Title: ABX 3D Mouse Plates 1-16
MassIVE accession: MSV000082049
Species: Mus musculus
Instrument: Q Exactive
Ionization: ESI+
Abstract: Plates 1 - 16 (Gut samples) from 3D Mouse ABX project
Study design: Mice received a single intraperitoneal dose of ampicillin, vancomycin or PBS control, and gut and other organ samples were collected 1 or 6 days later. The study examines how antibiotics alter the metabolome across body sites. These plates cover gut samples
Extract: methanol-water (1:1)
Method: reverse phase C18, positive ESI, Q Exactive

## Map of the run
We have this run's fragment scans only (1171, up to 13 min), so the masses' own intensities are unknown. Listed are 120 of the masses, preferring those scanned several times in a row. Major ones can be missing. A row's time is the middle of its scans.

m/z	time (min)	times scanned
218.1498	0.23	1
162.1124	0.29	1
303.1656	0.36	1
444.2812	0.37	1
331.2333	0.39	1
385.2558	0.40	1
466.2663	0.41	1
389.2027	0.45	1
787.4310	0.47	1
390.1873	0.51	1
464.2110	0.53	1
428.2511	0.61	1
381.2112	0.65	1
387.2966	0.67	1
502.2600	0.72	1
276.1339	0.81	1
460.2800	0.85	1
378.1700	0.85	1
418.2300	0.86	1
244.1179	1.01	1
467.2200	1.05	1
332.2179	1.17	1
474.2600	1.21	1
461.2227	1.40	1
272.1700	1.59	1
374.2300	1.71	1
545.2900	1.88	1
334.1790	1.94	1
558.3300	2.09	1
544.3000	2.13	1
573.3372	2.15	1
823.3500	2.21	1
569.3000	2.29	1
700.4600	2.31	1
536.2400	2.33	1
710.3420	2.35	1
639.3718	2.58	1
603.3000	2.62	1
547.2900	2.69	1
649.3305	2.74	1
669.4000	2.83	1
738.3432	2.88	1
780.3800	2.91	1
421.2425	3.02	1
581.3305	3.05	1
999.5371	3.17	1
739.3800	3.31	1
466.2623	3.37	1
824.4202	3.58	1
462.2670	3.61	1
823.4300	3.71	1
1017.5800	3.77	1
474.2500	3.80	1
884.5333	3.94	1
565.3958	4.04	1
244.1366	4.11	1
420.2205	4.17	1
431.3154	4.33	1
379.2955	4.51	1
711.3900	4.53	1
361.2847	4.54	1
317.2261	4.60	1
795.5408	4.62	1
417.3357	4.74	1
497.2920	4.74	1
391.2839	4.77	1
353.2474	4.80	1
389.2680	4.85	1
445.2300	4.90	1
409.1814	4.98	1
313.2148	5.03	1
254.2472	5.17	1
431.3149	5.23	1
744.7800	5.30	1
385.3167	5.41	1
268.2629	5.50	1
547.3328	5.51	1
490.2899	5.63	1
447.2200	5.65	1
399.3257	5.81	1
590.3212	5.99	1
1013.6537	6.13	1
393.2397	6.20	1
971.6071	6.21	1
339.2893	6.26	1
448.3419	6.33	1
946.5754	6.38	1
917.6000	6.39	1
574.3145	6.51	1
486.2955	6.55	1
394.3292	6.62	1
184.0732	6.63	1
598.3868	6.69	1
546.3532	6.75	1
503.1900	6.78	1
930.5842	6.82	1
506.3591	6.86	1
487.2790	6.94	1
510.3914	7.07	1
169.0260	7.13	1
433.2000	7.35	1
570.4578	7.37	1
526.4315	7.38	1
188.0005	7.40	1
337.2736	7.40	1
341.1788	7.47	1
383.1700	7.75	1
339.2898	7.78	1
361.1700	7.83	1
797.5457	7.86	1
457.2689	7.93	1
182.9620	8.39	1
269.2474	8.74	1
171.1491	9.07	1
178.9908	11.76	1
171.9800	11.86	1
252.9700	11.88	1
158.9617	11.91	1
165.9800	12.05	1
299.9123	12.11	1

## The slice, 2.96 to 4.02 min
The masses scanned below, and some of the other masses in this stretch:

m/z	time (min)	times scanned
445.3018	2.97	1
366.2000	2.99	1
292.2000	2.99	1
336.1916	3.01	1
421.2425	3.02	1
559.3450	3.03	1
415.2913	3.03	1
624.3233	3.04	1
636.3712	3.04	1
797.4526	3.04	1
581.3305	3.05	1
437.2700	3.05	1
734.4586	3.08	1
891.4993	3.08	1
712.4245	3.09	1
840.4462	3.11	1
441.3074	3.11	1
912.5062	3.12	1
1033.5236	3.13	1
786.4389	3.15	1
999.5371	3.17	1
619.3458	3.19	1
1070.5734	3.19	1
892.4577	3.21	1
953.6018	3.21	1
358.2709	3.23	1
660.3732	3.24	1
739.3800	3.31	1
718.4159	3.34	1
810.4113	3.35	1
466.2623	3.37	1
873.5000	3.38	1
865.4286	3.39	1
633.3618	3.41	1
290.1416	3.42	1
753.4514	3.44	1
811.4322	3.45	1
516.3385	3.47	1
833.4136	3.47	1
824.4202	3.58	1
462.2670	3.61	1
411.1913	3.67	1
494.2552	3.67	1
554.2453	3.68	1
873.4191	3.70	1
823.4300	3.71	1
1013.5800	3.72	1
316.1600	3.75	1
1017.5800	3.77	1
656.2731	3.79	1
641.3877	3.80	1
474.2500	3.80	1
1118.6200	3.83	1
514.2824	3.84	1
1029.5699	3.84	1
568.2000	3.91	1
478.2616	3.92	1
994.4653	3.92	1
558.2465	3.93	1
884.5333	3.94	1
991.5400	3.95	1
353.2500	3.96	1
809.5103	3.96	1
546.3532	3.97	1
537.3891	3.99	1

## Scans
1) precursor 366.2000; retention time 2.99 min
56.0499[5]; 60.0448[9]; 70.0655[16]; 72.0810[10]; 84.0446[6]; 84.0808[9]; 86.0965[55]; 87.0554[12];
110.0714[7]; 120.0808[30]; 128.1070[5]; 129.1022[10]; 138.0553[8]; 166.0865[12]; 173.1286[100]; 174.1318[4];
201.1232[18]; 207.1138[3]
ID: Tentatively Ser-Leu-Phe, CC(C)CC(NC(=O)C(N)CO)C(=O)NC(Cc1ccccc1)C(=O)O or a related isomer (C18H27N3O5, [M+H]+).
Fragment ions:
- m/z 56.0499 C3H6N+
- m/z 60.0448 C2H6NO+
- m/z 70.0655 C4H8N+
- m/z 72.0810 C4H10N+
- m/z 84.0446 C4H6NO+
- m/z 84.0808 C5H10N+
- m/z 86.0965 C5H12N+
- m/z 87.0554 C3H7N2O+
- m/z 110.0714 C5H8N3+
- m/z 120.0808 C8H10N+
- m/z 128.1070 C7H14NO+
- m/z 138.0553 C7H8NO2+
- m/z 166.0865 C9H12NO2+
- m/z 173.1286 C8H17N2O2+
- m/z 201.1232 C9H17N2O3+
Structure candidates for C18H27N3O5 [M+H]+, most likely first:
- Ser-Leu-Phe, CC(C)CC(NC(=O)C(N)CO)C(=O)NC(Cc1ccccc1)C(=O)O (26%)
- Ser-Ile-Phe, CCC(C)C(NC(=O)C(N)CO)C(=O)NC(Cc1ccccc1)C(=O)O (7%)
- not listed (67%)

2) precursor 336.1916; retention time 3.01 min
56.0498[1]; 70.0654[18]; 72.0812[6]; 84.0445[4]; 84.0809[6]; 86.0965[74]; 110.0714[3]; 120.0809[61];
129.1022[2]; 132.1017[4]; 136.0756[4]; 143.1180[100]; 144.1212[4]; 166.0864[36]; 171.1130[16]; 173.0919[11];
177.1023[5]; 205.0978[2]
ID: Tentatively Gly-Leu-Phe, CC(C)CC(NC(=O)CN)C(=O)NC(Cc1ccccc1)C(=O)O or a related isomer (C17H25N3O4, [M+H]+).
Fragment ions:
- m/z 70.0654 C4H8N+
- m/z 72.0812 C4H10N+
- m/z 84.0809 C5H10N+
- m/z 86.0965 C5H12N+
- m/z 120.0809 C8H10N+
- m/z 143.1180 C7H15N2O+
- m/z 166.0864 C9H12NO2+
- m/z 171.1130 C8H15N2O2+
- m/z 173.0919 C7H13N2O3+
- m/z 177.1023 C10H13N2O+
Structure candidates for C17H25N3O4 [M+H]+, most likely first:
- Gly-Leu-Phe, CC(C)CC(NC(=O)CN)C(=O)NC(Cc1ccccc1)C(=O)O (29%)
- Gly-Phe-Leu, CC(C)CC(NC(=O)C(Cc1ccccc1)NC(=O)CN)C(=O)O (5%)
- Gly-Phe-Ile, CCC(C)C(NC(=O)C(Cc1ccccc1)NC(=O)CN)C(=O)O (5%)
- Gly-Ile-Phe, CCC(C)C(NC(=O)CN)C(=O)NC(Cc1ccccc1)C(=O)O (5%)
- not listed (56%)

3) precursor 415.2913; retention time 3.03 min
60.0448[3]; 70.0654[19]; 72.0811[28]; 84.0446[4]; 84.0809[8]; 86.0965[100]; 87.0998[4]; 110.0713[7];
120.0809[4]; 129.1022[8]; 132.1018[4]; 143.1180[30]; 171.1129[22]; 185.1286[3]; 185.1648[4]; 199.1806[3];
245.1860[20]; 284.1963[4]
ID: Tentatively CC(C)CC(NC(=O)C(CC(C)C)NC(=O)C(NC(=O)C(C)N)C(C)C)C(=O)O or a related isomer (C20H38N4O5, [M+H]+). Class: Polypeptides.
Fragment ions:
- m/z 70.0654 C4H8N+
- m/z 72.0811 C4H10N+
- m/z 84.0809 C5H10N+
- m/z 86.0965 C5H12N+
- m/z 110.0713 C5H8N3+
- m/z 120.0809 C8H10N+
- m/z 143.1180 C7H15N2O+
- m/z 171.1129 C8H15N2O2+
- m/z 245.1860 C12H25N2O3+
- m/z 284.1963 C14H26N3O3+

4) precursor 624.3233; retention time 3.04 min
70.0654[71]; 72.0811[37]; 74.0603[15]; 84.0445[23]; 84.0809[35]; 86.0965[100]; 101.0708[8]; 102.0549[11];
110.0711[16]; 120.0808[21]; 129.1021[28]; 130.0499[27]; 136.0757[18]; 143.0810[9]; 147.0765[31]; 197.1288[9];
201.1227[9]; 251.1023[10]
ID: Formula candidates: C29H46N5O10+, score 0.09. By mass alone: 147.0765 C5H11N2O3+, 143.0810 C6H11N2O2+, 136.0757 C8H10NO+, 130.0499 C5H8NO3+, 120.0808 C8H10N+, 110.0711 C5H8N3+, 102.0549 C4H8NO2+, 101.0708 C4H9N2O+, 86.0965 C5H12N+, 84.0809 C5H10N+, 84.0445 C4H6NO+, 74.0603 C3H8NO+, 72.0811 C4H10N+, 70.0654 C4H8N+. Commonly read as 136.0757 (tyrosine immonium), 120.0808 (phenylalanine immonium), 110.0711 (histidine immonium), though other structures fit.

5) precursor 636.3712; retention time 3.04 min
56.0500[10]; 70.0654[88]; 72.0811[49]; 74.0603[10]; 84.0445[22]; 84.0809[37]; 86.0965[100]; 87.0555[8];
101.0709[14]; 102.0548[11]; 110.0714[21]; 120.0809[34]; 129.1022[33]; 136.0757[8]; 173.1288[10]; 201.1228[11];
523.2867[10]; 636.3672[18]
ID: Ion formula probably C28H51N7NaO8+. Another ion of the same compound would help confirm this.
Fragment ions:
- m/z 56.0500 C3H6N+
- m/z 70.0654 C4H8N+
- m/z 72.0811 C4H10N+
- m/z 74.0603 C3H8NO+
- m/z 84.0445 C4H6NO+
- m/z 84.0809 C5H10N+
- m/z 86.0965 C5H12N+
- m/z 87.0555 C3H7N2O+
- m/z 101.0709 C4H9N2O+
- m/z 102.0548 C4H8NO2+
- m/z 110.0714 C5H8N3+
- m/z 120.0809 C8H10N+
- m/z 136.0757 C8H10NO+
- m/z 173.1288 C8H17N2O2+
- m/z 201.1228 C9H17N2O3+
- m/z 636.3672 precursor

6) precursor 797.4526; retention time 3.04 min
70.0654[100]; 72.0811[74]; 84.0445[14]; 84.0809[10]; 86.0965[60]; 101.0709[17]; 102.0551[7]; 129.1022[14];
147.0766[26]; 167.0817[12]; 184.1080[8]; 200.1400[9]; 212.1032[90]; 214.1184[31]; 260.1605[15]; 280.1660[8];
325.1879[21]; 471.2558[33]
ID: C35H61N10O11+; most likely C35H60N10O11 as [M+H]+. No structure assigned. Class: Polypeptides.
Fragment ions:
- m/z 70.0654 C4H8N+
- m/z 72.0811 C4H10N+
- m/z 84.0445 C4H6NO+
- m/z 84.0809 C5H10N+
- m/z 86.0965 C5H12N+
- m/z 101.0709 C4H9N2O+
- m/z 102.0551 C4H8NO2+
- m/z 147.0766 C5H11N2O3+
- m/z 167.0817 C8H11N2O2+
- m/z 184.1080 C8H14N3O2+
- m/z 200.1400 C9H18N3O2+
- m/z 212.1032 C9H14N3O3+
- m/z 214.1184 C9H16N3O3+
- m/z 260.1605 C11H22N3O4+
- m/z 280.1660 C14H22N3O3+

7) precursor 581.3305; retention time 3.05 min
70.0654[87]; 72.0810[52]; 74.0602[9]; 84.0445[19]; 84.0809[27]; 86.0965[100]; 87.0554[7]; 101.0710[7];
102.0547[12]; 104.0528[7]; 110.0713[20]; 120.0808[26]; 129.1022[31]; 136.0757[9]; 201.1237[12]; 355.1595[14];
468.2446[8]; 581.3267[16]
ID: Formula candidates: C27H45N6O8+, score 0.14. By mass alone: 136.0757 C8H10NO+, 120.0808 C8H10N+, 110.0713 C5H8N3+, 102.0547 C4H8NO2+, 101.0710 C4H9N2O+, 87.0554 C3H7N2O+, 86.0965 C5H12N+, 84.0809 C5H10N+, 84.0445 C4H6NO+, 74.0602 C3H8NO+, 72.0810 C4H10N+, 70.0654 C4H8N+. Commonly read as 120.0808 (phenylalanine immonium), 110.0713 (histidine immonium), 86.0965 (leucine or isoleucine immonium), though other structures fit.

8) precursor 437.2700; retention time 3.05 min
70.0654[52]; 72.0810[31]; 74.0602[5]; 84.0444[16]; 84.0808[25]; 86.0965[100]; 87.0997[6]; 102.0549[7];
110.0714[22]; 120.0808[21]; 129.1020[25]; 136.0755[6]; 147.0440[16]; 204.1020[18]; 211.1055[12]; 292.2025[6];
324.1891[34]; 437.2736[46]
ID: By mass alone: 120.0808 C8H10N+, 110.0714 C5H8N3+, 102.0549 C4H8NO2+, 86.0965 C5H12N+, 84.0808 C5H10N+, 84.0444 C4H6NO+, 74.0602 C3H8NO+, 72.0810 C4H10N+, 70.0654 C4H8N+. Commonly read as 120.0808 (phenylalanine immonium), 110.0714 (histidine immonium), 86.0965 (leucine or isoleucine immonium), though other structures fit.

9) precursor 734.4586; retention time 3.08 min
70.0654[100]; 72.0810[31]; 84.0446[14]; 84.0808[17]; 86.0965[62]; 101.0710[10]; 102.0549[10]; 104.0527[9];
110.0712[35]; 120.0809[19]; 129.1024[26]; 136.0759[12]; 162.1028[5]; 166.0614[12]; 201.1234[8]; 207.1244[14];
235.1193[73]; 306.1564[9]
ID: C35H60N9O8+; most likely C35H59N9O8 as [M+H]+. No structure assigned. This scan alone may not settle the call.
Fragment ions:
- m/z 70.0654 C4H8N+
- m/z 72.0810 C4H10N+
- m/z 84.0446 C4H6NO+
- m/z 84.0808 C5H10N+
- m/z 86.0965 C5H12N+
- m/z 101.0710 C4H9N2O+
- m/z 102.0549 C4H8NO2+
- m/z 110.0712 C5H8N3+
- m/z 120.0809 C8H10N+
- m/z 136.0759 C8H10NO+
- m/z 162.1028 C9H12N3+
- m/z 166.0614 C7H8N3O2+
- m/z 201.1234 C9H17N2O3+
- m/z 207.1244 C10H15N4O+
- m/z 235.1193 C11H15N4O2+
- m/z 306.1564 C14H20N5O3+

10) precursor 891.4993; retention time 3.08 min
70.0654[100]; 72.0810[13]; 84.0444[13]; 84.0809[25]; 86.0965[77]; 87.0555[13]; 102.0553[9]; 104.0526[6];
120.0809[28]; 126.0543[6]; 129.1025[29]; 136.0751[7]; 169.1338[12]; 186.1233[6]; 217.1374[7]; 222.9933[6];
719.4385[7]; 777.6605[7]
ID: By mass alone: 169.1338 C9H17N2O+, 120.0809 C8H10N+, 102.0553 C4H8NO2+, 87.0555 C3H7N2O+, 86.0965 C5H12N+, 84.0809 C5H10N+, 84.0444 C4H6NO+, 72.0810 C4H10N+, 70.0654 C4H8N+. Commonly read as 120.0809 (phenylalanine immonium), 86.0965 (leucine or isoleucine immonium), 84.0809 (lysine or pipecolate immonium), though other structures fit.

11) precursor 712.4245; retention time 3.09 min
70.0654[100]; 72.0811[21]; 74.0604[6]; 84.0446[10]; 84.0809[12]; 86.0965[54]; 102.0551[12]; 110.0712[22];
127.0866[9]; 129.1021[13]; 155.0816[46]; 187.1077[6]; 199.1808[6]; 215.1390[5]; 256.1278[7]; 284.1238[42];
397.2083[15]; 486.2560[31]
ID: C33H58N7O10+; most likely C33H57N7O10 as [M+H]+. No structure assigned.
Fragment ions:
- m/z 70.0654 C4H8N+
- m/z 72.0811 C4H10N+
- m/z 74.0604 C3H8NO+
- m/z 84.0446 C4H6NO+
- m/z 84.0809 C5H10N+
- m/z 86.0965 C5H12N+
- m/z 102.0551 C4H8NO2+
- m/z 110.0712 C5H8N3+
- m/z 127.0866 C6H11N2O+
- m/z 155.0816 C7H11N2O2+
- m/z 187.1077 C8H15N2O3+
- m/z 199.1808 C11H23N2O+
- m/z 215.1390 C10H19N2O3+
- m/z 284.1238 C12H18N3O5+
- m/z 486.2560 C21H36N5O8+

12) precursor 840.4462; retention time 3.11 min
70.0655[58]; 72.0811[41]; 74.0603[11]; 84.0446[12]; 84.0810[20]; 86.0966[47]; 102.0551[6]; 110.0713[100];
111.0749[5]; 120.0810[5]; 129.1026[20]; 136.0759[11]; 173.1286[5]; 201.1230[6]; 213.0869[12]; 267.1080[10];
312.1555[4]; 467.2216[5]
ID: By mass alone: 136.0759 C8H10NO+, 120.0810 C8H10N+, 110.0713 C5H8N3+, 102.0551 C4H8NO2+, 86.0966 C5H12N+, 84.0810 C5H10N+, 84.0446 C4H6NO+, 74.0603 C3H8NO+, 72.0811 C4H10N+, 70.0655 C4H8N+. Commonly read as 110.0713 (histidine immonium), 86.0966 (leucine or isoleucine immonium), 84.0810 (lysine or pipecolate immonium), though other structures fit.

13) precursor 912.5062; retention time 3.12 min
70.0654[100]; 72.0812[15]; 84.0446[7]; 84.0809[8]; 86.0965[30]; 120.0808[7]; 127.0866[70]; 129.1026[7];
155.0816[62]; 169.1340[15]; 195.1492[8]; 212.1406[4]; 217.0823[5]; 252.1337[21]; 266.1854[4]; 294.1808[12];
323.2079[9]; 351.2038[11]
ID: By mass alone: 169.1340 C9H17N2O+, 155.0816 C7H11N2O2+, 127.0866 C6H11N2O+, 120.0808 C8H10N+, 86.0965 C5H12N+, 84.0809 C5H10N+, 84.0446 C4H6NO+, 72.0812 C4H10N+, 70.0654 C4H8N+. Commonly read as 86.0965 (leucine or isoleucine immonium), 70.0654 (proline immonium), though other structures fit.

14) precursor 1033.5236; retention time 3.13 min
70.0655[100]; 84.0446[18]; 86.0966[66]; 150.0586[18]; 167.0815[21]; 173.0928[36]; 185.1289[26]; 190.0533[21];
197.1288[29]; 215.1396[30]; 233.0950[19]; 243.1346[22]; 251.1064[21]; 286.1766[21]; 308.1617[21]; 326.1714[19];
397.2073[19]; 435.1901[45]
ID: By mass alone: 167.0815 C8H11N2O2+, 86.0966 C5H12N+, 84.0446 C4H6NO+, 70.0655 C4H8N+. Commonly read as 86.0966 (leucine or isoleucine immonium), 84.0446 (glutamate or glutamine fragment), 70.0655 (proline immonium), though other structures fit.

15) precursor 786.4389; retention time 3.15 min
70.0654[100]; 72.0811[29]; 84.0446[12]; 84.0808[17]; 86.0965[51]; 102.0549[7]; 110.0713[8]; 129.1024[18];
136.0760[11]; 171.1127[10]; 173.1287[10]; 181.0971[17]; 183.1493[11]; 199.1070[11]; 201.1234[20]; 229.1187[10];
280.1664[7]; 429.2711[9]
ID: Ion formula probably C44H60N5O8+. Another ion of the same compound would help confirm this.
Fragment ions:
- m/z 70.0654 C4H8N+
- m/z 72.0811 C4H10N+
- m/z 84.0446 C4H6NO+
- m/z 84.0808 C5H10N+
- m/z 86.0965 C5H12N+
- m/z 102.0549 C4H8NO2+
- m/z 110.0713 C5H8N3+
- m/z 136.0760 C8H10NO+
- m/z 171.1127 C8H15N2O2+
- m/z 173.1287 C8H17N2O2+
- m/z 181.0971 C9H13N2O2+
- m/z 183.1493 C10H19N2O+
- m/z 199.1070 C9H15N2O3+
- m/z 201.1234 C9H17N2O3+
- m/z 229.1187 C10H17N2O4+
- m/z 280.1664 C14H22N3O3+
- m/z 429.2711 C20H37N4O6+

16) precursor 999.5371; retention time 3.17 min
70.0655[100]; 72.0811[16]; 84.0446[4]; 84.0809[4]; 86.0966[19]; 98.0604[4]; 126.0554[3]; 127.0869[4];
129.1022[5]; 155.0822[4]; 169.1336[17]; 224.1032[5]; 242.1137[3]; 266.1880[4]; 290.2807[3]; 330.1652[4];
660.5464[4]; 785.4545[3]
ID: By mass alone: 169.1336 C9H17N2O+, 86.0966 C5H12N+, 72.0811 C4H10N+, 70.0655 C4H8N+. Commonly read as 86.0966 (leucine or isoleucine immonium), 70.0655 (proline immonium), though other structures fit.

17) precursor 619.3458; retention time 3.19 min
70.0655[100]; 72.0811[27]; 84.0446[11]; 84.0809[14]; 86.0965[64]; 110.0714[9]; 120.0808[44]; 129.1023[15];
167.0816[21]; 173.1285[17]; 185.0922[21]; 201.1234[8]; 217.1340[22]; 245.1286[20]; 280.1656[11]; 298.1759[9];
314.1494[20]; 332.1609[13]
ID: C30H47N6O8+; most likely C30H46N6O8 as [M+H]+. No structure assigned.
Fragment ions:
- m/z 70.0655 C4H8N+
- m/z 72.0811 C4H10N+
- m/z 84.0446 C4H6NO+
- m/z 84.0809 C5H10N+
- m/z 86.0965 C5H12N+
- m/z 110.0714 C5H8N3+
- m/z 120.0808 C8H10N+
- m/z 167.0816 C8H11N2O2+
- m/z 173.1285 C8H17N2O2+
- m/z 185.0922 C8H13N2O3+
- m/z 201.1234 C9H17N2O3+
- m/z 217.1340 C13H17N2O+
- m/z 245.1286 C14H17N2O2+
- m/z 280.1656 C14H22N3O3+
- m/z 298.1759 C14H24N3O4+
- m/z 314.1494 C17H20N3O3+
- m/z 332.1609 C17H22N3O4+
Structure candidates for C30H46N6O8 [M+H]+, most likely first:
- CC(C)CC(NC(=O)C(CO)NC(=O)C1CCCN1C(=O)C(N)Cc1ccccc1)C(=O)NC(C(=O)NCC(=O)O)C(C)C (in silico) (10%)
- CCC(C)C(NC(=O)C(CO)NC(=O)C1CCCN1C(=O)C(N)Cc1ccccc1)C(=O)NC(C(=O)NCC(=O)O)C(C)C (in silico) (3%)
- not listed (87%)

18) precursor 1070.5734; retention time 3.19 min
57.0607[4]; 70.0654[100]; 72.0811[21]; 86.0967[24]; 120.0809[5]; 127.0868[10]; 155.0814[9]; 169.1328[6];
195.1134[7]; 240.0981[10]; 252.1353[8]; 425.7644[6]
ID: By mass alone: 155.0814 C7H11N2O2+, 127.0868 C6H11N2O+, 120.0809 C8H10N+, 86.0967 C5H12N+, 72.0811 C4H10N+, 70.0654 C4H8N+. Commonly read as 86.0967 (leucine or isoleucine immonium), 70.0654 (proline immonium), though other structures fit.

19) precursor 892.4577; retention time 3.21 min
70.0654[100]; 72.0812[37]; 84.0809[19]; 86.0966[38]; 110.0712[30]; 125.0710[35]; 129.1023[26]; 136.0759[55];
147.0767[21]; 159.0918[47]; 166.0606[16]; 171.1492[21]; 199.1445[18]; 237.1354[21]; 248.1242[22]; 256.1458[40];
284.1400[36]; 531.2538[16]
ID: Tentatively CC(C)C(N)C(=O)NC(C(=O)NC(Cc1ccc(O)cc1)C(=O)N1CCCC1C(=O)NC(Cc1c[nH]c2ccccc12)C(=O)NC(C(=O)NC(CCC(N)=O)C(=O)O)C(C)O)C(C)C or a related isomer (C44H61N9O11, [M+H]+).
Fragment ions:
- m/z 70.0654 C4H8N+
- m/z 72.0812 C4H10N+
- m/z 84.0809 C5H10N+
- m/z 86.0966 C5H12N+
- m/z 110.0712 C5H8N3+
- m/z 125.0710 C6H9N2O+
- m/z 136.0759 C8H10NO+
- m/z 147.0767 C5H11N2O3+
- m/z 159.0918 C10H11N2+
- m/z 166.0606 C7H8N3O2+
- m/z 171.1492 C9H19N2O+
- m/z 199.1445 C10H19N2O2+
- m/z 237.1354 C11H17N4O2+
- m/z 248.1242 C9H18N3O5+
- m/z 284.1400 C16H18N3O2+

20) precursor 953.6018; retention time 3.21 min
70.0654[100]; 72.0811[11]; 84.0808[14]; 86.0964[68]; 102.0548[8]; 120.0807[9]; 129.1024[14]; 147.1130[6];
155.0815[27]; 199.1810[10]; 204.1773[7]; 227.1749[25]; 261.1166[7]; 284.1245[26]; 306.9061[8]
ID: Ion formula probably C45H81N10O12+.
Fragment ions:
- m/z 70.0654 C4H8N+
- m/z 72.0811 C4H10N+
- m/z 84.0808 C5H10N+
- m/z 86.0964 C5H12N+
- m/z 102.0548 C4H8NO2+
- m/z 120.0807 C8H10N+
- m/z 147.1130 C6H15N2O2+
- m/z 155.0815 C7H11N2O2+
- m/z 199.1810 C11H23N2O+
- m/z 227.1749 C12H23N2O2+

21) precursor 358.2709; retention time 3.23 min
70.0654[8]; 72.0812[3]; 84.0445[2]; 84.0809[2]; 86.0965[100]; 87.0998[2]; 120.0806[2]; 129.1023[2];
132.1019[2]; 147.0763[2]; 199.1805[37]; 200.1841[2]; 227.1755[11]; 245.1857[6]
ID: C18H36N3O4+; most likely C18H35N3O4 as [M+H]+. No structure assigned.
Fragment ions:
- m/z 70.0654 C4H8N+
- m/z 86.0965 C5H12N+
- m/z 199.1805 C11H23N2O+
- m/z 227.1755 C12H23N2O2+
- m/z 245.1857 C12H25N2O3+
Structure candidates for C18H35N3O4 [M+H]+, most likely first:
- Leu-leu-leu, CC(C)CC(N)C(=O)NC(CC(C)C)C(=O)NC(CC(C)C)C(=O)O (15%)
- Ile-Ile-Ile, CCC(C)C(N)C(=O)NC(C(=O)NC(C(=O)O)C(C)CC)C(C)CC (4%)
- not listed (81%)

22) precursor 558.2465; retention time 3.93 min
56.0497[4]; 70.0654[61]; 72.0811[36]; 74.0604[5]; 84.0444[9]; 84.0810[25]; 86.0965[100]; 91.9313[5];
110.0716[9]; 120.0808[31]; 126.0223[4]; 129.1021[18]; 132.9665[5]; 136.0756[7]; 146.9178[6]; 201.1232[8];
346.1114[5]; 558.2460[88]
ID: By mass alone: 136.0756 C8H10NO+, 120.0808 C8H10N+, 110.0716 C5H8N3+, 86.0965 C5H12N+, 84.0810 C5H10N+, 84.0444 C4H6NO+, 72.0811 C4H10N+, 70.0654 C4H8N+. Commonly read as 120.0808 (phenylalanine immonium), 86.0965 (leucine or isoleucine immonium), 84.0810 (lysine or pipecolate immonium), though other structures fit.

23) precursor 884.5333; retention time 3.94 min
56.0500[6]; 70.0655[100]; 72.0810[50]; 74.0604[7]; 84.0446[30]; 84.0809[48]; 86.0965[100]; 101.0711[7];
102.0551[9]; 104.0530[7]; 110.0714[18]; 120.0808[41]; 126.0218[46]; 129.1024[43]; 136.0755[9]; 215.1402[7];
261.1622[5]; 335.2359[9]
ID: Ion formula probably C42H82N3O12S2+. Another ion of the same compound would help confirm this.
Fragment ions:
- m/z 56.0500 C3H6N+
- m/z 70.0655 C4H8N+
- m/z 72.0810 C4H10N+
- m/z 74.0604 C3H8NO+
- m/z 84.0446 C4H6NO+
- m/z 84.0809 C5H10N+
- m/z 86.0965 C5H12N+
- m/z 101.0711 C4H9N2O+
- m/z 102.0551 C4H8NO2+
- m/z 104.0530 C4H10NS+
- m/z 110.0714 C5H8N3+
- m/z 120.0808 C8H10N+
- m/z 126.0218 C2H8NO3S+
- m/z 136.0755 C8H10NO+
- m/z 261.1622 C12H25N2O2S+

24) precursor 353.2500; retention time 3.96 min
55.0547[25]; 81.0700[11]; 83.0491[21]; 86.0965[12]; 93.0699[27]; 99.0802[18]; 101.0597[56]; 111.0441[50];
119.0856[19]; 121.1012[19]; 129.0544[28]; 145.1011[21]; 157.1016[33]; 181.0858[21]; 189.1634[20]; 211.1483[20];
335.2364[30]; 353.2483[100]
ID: By mass alone: 145.1011 C11H13+, 121.1012 C9H13+, 119.0856 C9H11+, 111.0441 C6H7O2+, 101.0597 C5H9O2+, 93.0699 C7H9+, 86.0965 C5H12N+, 83.0491 C5H7O+, 81.0700 C6H9+, 55.0547 C4H7+. Commonly read as 86.0965 (leucine or isoleucine immonium), though other structures fit.

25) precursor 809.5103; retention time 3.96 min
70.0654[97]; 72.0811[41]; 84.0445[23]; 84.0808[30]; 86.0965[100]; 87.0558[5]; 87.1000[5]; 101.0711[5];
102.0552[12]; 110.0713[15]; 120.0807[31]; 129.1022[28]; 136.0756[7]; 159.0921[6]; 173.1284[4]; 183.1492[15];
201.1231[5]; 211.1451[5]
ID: C39H69N8O10+; most likely C39H68N8O10 as [M+H]+. No structure assigned. This scan alone may not settle the call.
Fragment ions:
- m/z 70.0654 C4H8N+
- m/z 72.0811 C4H10N+
- m/z 84.0445 C4H6NO+
- m/z 84.0808 C5H10N+
- m/z 86.0965 C5H12N+
- m/z 87.0558 C3H7N2O+
- m/z 101.0711 C4H9N2O+
- m/z 102.0552 C4H8NO2+
- m/z 110.0713 C5H8N3+
- m/z 120.0807 C8H10N+
- m/z 136.0756 C8H10NO+
- m/z 159.0921 C10H11N2+
- m/z 173.1284 C8H17N2O2+
- m/z 183.1492 C10H19N2O+
- m/z 201.1231 C9H17N2O3+
- m/z 211.1451 C11H19N2O2+

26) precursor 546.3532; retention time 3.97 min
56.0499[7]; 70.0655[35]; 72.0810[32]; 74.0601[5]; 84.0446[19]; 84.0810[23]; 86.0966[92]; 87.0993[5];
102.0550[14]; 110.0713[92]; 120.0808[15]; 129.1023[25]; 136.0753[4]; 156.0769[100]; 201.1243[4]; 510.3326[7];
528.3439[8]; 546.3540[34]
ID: [M+H]+ of C30H47N3O6; best candidate, uncertain: His-CA, CC(CCC(=O)NC(Cc1cnc[nH]1)C(=O)O)C1CCC2C3C(O)CC4CC(O)CCC4(C)C3CC(O)C12C. Class: Steroids and steroid derivatives.
Fragment ions:
- m/z 56.0499 C3H6N+
- m/z 70.0655 C4H8N+
- m/z 72.0810 C4H10N+
- m/z 74.0601 C3H8NO+
- m/z 84.0446 C4H6NO+
- m/z 84.0810 C5H10N+
- m/z 86.0966 C5H12N+
- m/z 102.0550 C4H8NO2+
- m/z 110.0713 C5H8N3+
- m/z 120.0808 C8H10N+
- m/z 156.0769 C6H10N3O2+
- m/z 510.3326 C30H44N3O4+ (loss of 2 H2O)
- m/z 528.3439 C30H46N3O5+ (loss of H2O)
- m/z 546.3540 precursor
Structure candidates for C30H47N3O6 [M+H]+, most likely first:
- His-CA, CC(CCC(=O)NC(Cc1cnc[nH]1)C(=O)O)C1CCC2C3C(O)CC4CC(O)CCC4(C)C3CC(O)C12C (51%)
- His-bMCA, CC(CCC(=O)NC(Cc1cnc[nH]1)C(=O)O)C1CCC2C3C(O)C(O)C4CC(O)CCC4(C)C3CCC12C (in silico) (5%)
- not listed (44%)

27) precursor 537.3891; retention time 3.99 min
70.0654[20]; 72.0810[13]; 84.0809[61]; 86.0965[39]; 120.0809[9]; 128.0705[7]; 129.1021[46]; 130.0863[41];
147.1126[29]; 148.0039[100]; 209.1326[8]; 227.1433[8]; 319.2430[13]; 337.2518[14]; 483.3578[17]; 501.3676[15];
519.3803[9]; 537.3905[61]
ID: [M+H]+ of C30H52N2O6; probably Lys-CA, CC(CCC(=O)NC(CCCCN)C(=O)O)C1CCC2C3C(O)CC4CC(O)CCC4(C)C3CC(O)C12C or a near isomer. Class: Steroids and steroid derivatives.
Fragment ions:
- m/z 70.0654 C4H8N+
- m/z 72.0810 C4H10N+
- m/z 84.0809 C5H10N+
- m/z 86.0965 C5H12N+
- m/z 120.0809 C8H10N+
- m/z 128.0705 C6H10NO2+
- m/z 130.0863 C6H12NO2+
- m/z 147.1126 C6H15N2O2+
- m/z 209.1326 C16H17+
- m/z 227.1433 C16H19O+
- m/z 483.3578 C30H47N2O3+ (loss of 3 H2O)
- m/z 501.3676 C30H49N2O4+ (loss of 2 H2O)
- m/z 519.3803 C30H51N2O5+ (loss of H2O)
- m/z 537.3905 precursor
Structure candidates for C30H52N2O6 [M+H]+, most likely first:
- Lys-CA, CC(CCC(=O)NC(CCCCN)C(=O)O)C1CCC2C3C(O)CC4CC(O)CCC4(C)C3CC(O)C12C (31%)
- not listed (69%)

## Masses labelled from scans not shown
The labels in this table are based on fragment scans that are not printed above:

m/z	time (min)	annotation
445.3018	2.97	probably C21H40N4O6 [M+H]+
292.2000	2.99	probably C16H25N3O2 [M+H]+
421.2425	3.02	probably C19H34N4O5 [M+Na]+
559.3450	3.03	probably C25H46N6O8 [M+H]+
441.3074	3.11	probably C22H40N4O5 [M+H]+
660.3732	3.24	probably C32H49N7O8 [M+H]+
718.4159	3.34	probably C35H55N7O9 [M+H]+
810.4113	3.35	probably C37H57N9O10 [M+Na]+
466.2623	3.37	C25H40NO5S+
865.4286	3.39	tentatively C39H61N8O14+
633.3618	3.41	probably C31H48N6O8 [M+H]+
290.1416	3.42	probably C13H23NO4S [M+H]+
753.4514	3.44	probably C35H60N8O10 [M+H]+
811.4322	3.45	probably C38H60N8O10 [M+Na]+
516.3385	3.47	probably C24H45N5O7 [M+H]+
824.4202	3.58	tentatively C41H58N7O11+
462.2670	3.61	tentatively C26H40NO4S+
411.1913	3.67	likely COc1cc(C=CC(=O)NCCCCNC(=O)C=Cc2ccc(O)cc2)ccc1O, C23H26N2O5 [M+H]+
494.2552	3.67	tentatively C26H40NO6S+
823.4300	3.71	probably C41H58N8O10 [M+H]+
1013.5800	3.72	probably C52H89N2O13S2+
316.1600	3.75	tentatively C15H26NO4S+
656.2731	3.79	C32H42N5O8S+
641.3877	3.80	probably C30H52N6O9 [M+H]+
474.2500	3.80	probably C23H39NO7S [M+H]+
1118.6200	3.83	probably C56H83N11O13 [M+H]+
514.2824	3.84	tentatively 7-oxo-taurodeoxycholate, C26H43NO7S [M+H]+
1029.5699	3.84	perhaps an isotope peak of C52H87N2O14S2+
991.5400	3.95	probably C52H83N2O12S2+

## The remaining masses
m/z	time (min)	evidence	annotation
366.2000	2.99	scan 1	tentatively Ser-Leu-Phe or an isomer, C18H27N3O5 [M+H]+
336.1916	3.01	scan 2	tentatively Gly-Leu-Phe or an isomer, C17H25N3O4 [M+H]+
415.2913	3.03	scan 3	tentatively CC(C)CC(NC(=O)C(CC(C)C)NC(=O)C(NC(=O)C(C)N)C(C)C)C(=O)O or an isomer, C20H38N4O5 [M+H]+
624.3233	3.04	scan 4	unassigned
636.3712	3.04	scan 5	tentatively C28H51N7NaO8+
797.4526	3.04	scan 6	probably C35H60N10O11 [M+H]+
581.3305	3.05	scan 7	unassigned
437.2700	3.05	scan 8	unassigned
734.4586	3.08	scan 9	probably C35H59N9O8 [M+H]+
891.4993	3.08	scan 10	unassigned
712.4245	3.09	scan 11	probably C33H57N7O10 [M+H]+
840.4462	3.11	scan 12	unassigned
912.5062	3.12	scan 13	unassigned
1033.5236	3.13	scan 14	unassigned
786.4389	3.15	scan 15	tentatively C44H60N5O8+
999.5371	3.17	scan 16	unassigned
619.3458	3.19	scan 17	probably C30H46N6O8 [M+H]+
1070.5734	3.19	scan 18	unassigned
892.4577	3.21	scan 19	tentatively CC(C)C(N)C(=O)NC(C(=O)NC(Cc1ccc(O)cc1)C(=O)N1CCCC1C(=O)NC(Cc1c[nH]c2ccccc12)C(=O)NC(C(=O)NC(CCC(N)=O)C(=O)O)C(C)O)C(C)C or an isomer, C44H61N9O11 [M+H]+
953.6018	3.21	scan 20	tentatively C45H81N10O12+
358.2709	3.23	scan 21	probably C18H35N3O4 [M+H]+
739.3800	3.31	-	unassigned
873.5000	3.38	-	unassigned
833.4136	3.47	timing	probably [M+2Na-H]+ of the molecule that gives 811.4322 (C38H60N8O10)
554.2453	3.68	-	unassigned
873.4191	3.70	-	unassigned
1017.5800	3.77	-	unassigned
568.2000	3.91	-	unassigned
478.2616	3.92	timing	probably [M+H-2H2O]+ of the molecule that gives 514.2824 (tentatively 7-oxo-taurodeoxycholate)
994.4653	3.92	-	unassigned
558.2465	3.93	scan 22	unassigned
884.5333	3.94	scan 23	tentatively C42H82N3O12S2+
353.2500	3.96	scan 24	unassigned
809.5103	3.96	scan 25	probably C39H68N8O10 [M+H]+
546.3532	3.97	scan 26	tentatively His-CA, C30H47N3O6 [M+H]+
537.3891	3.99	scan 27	likely Lys-CA or an isomer, C30H52N2O6 [M+H]+

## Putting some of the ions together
- At 3.45 min, 2 masses probably come from one molecule, C38H60N8O10: 811.4322 [M+Na]+ and 833.4136 [M+2Na-H]+.
- At 3.84 min, 2 masses probably come from one molecule, tentatively 7-oxo-taurodeoxycholate (C26H43NO7S): 514.2824 [M+H]+ and 478.2616 [M+H-2H2O]+.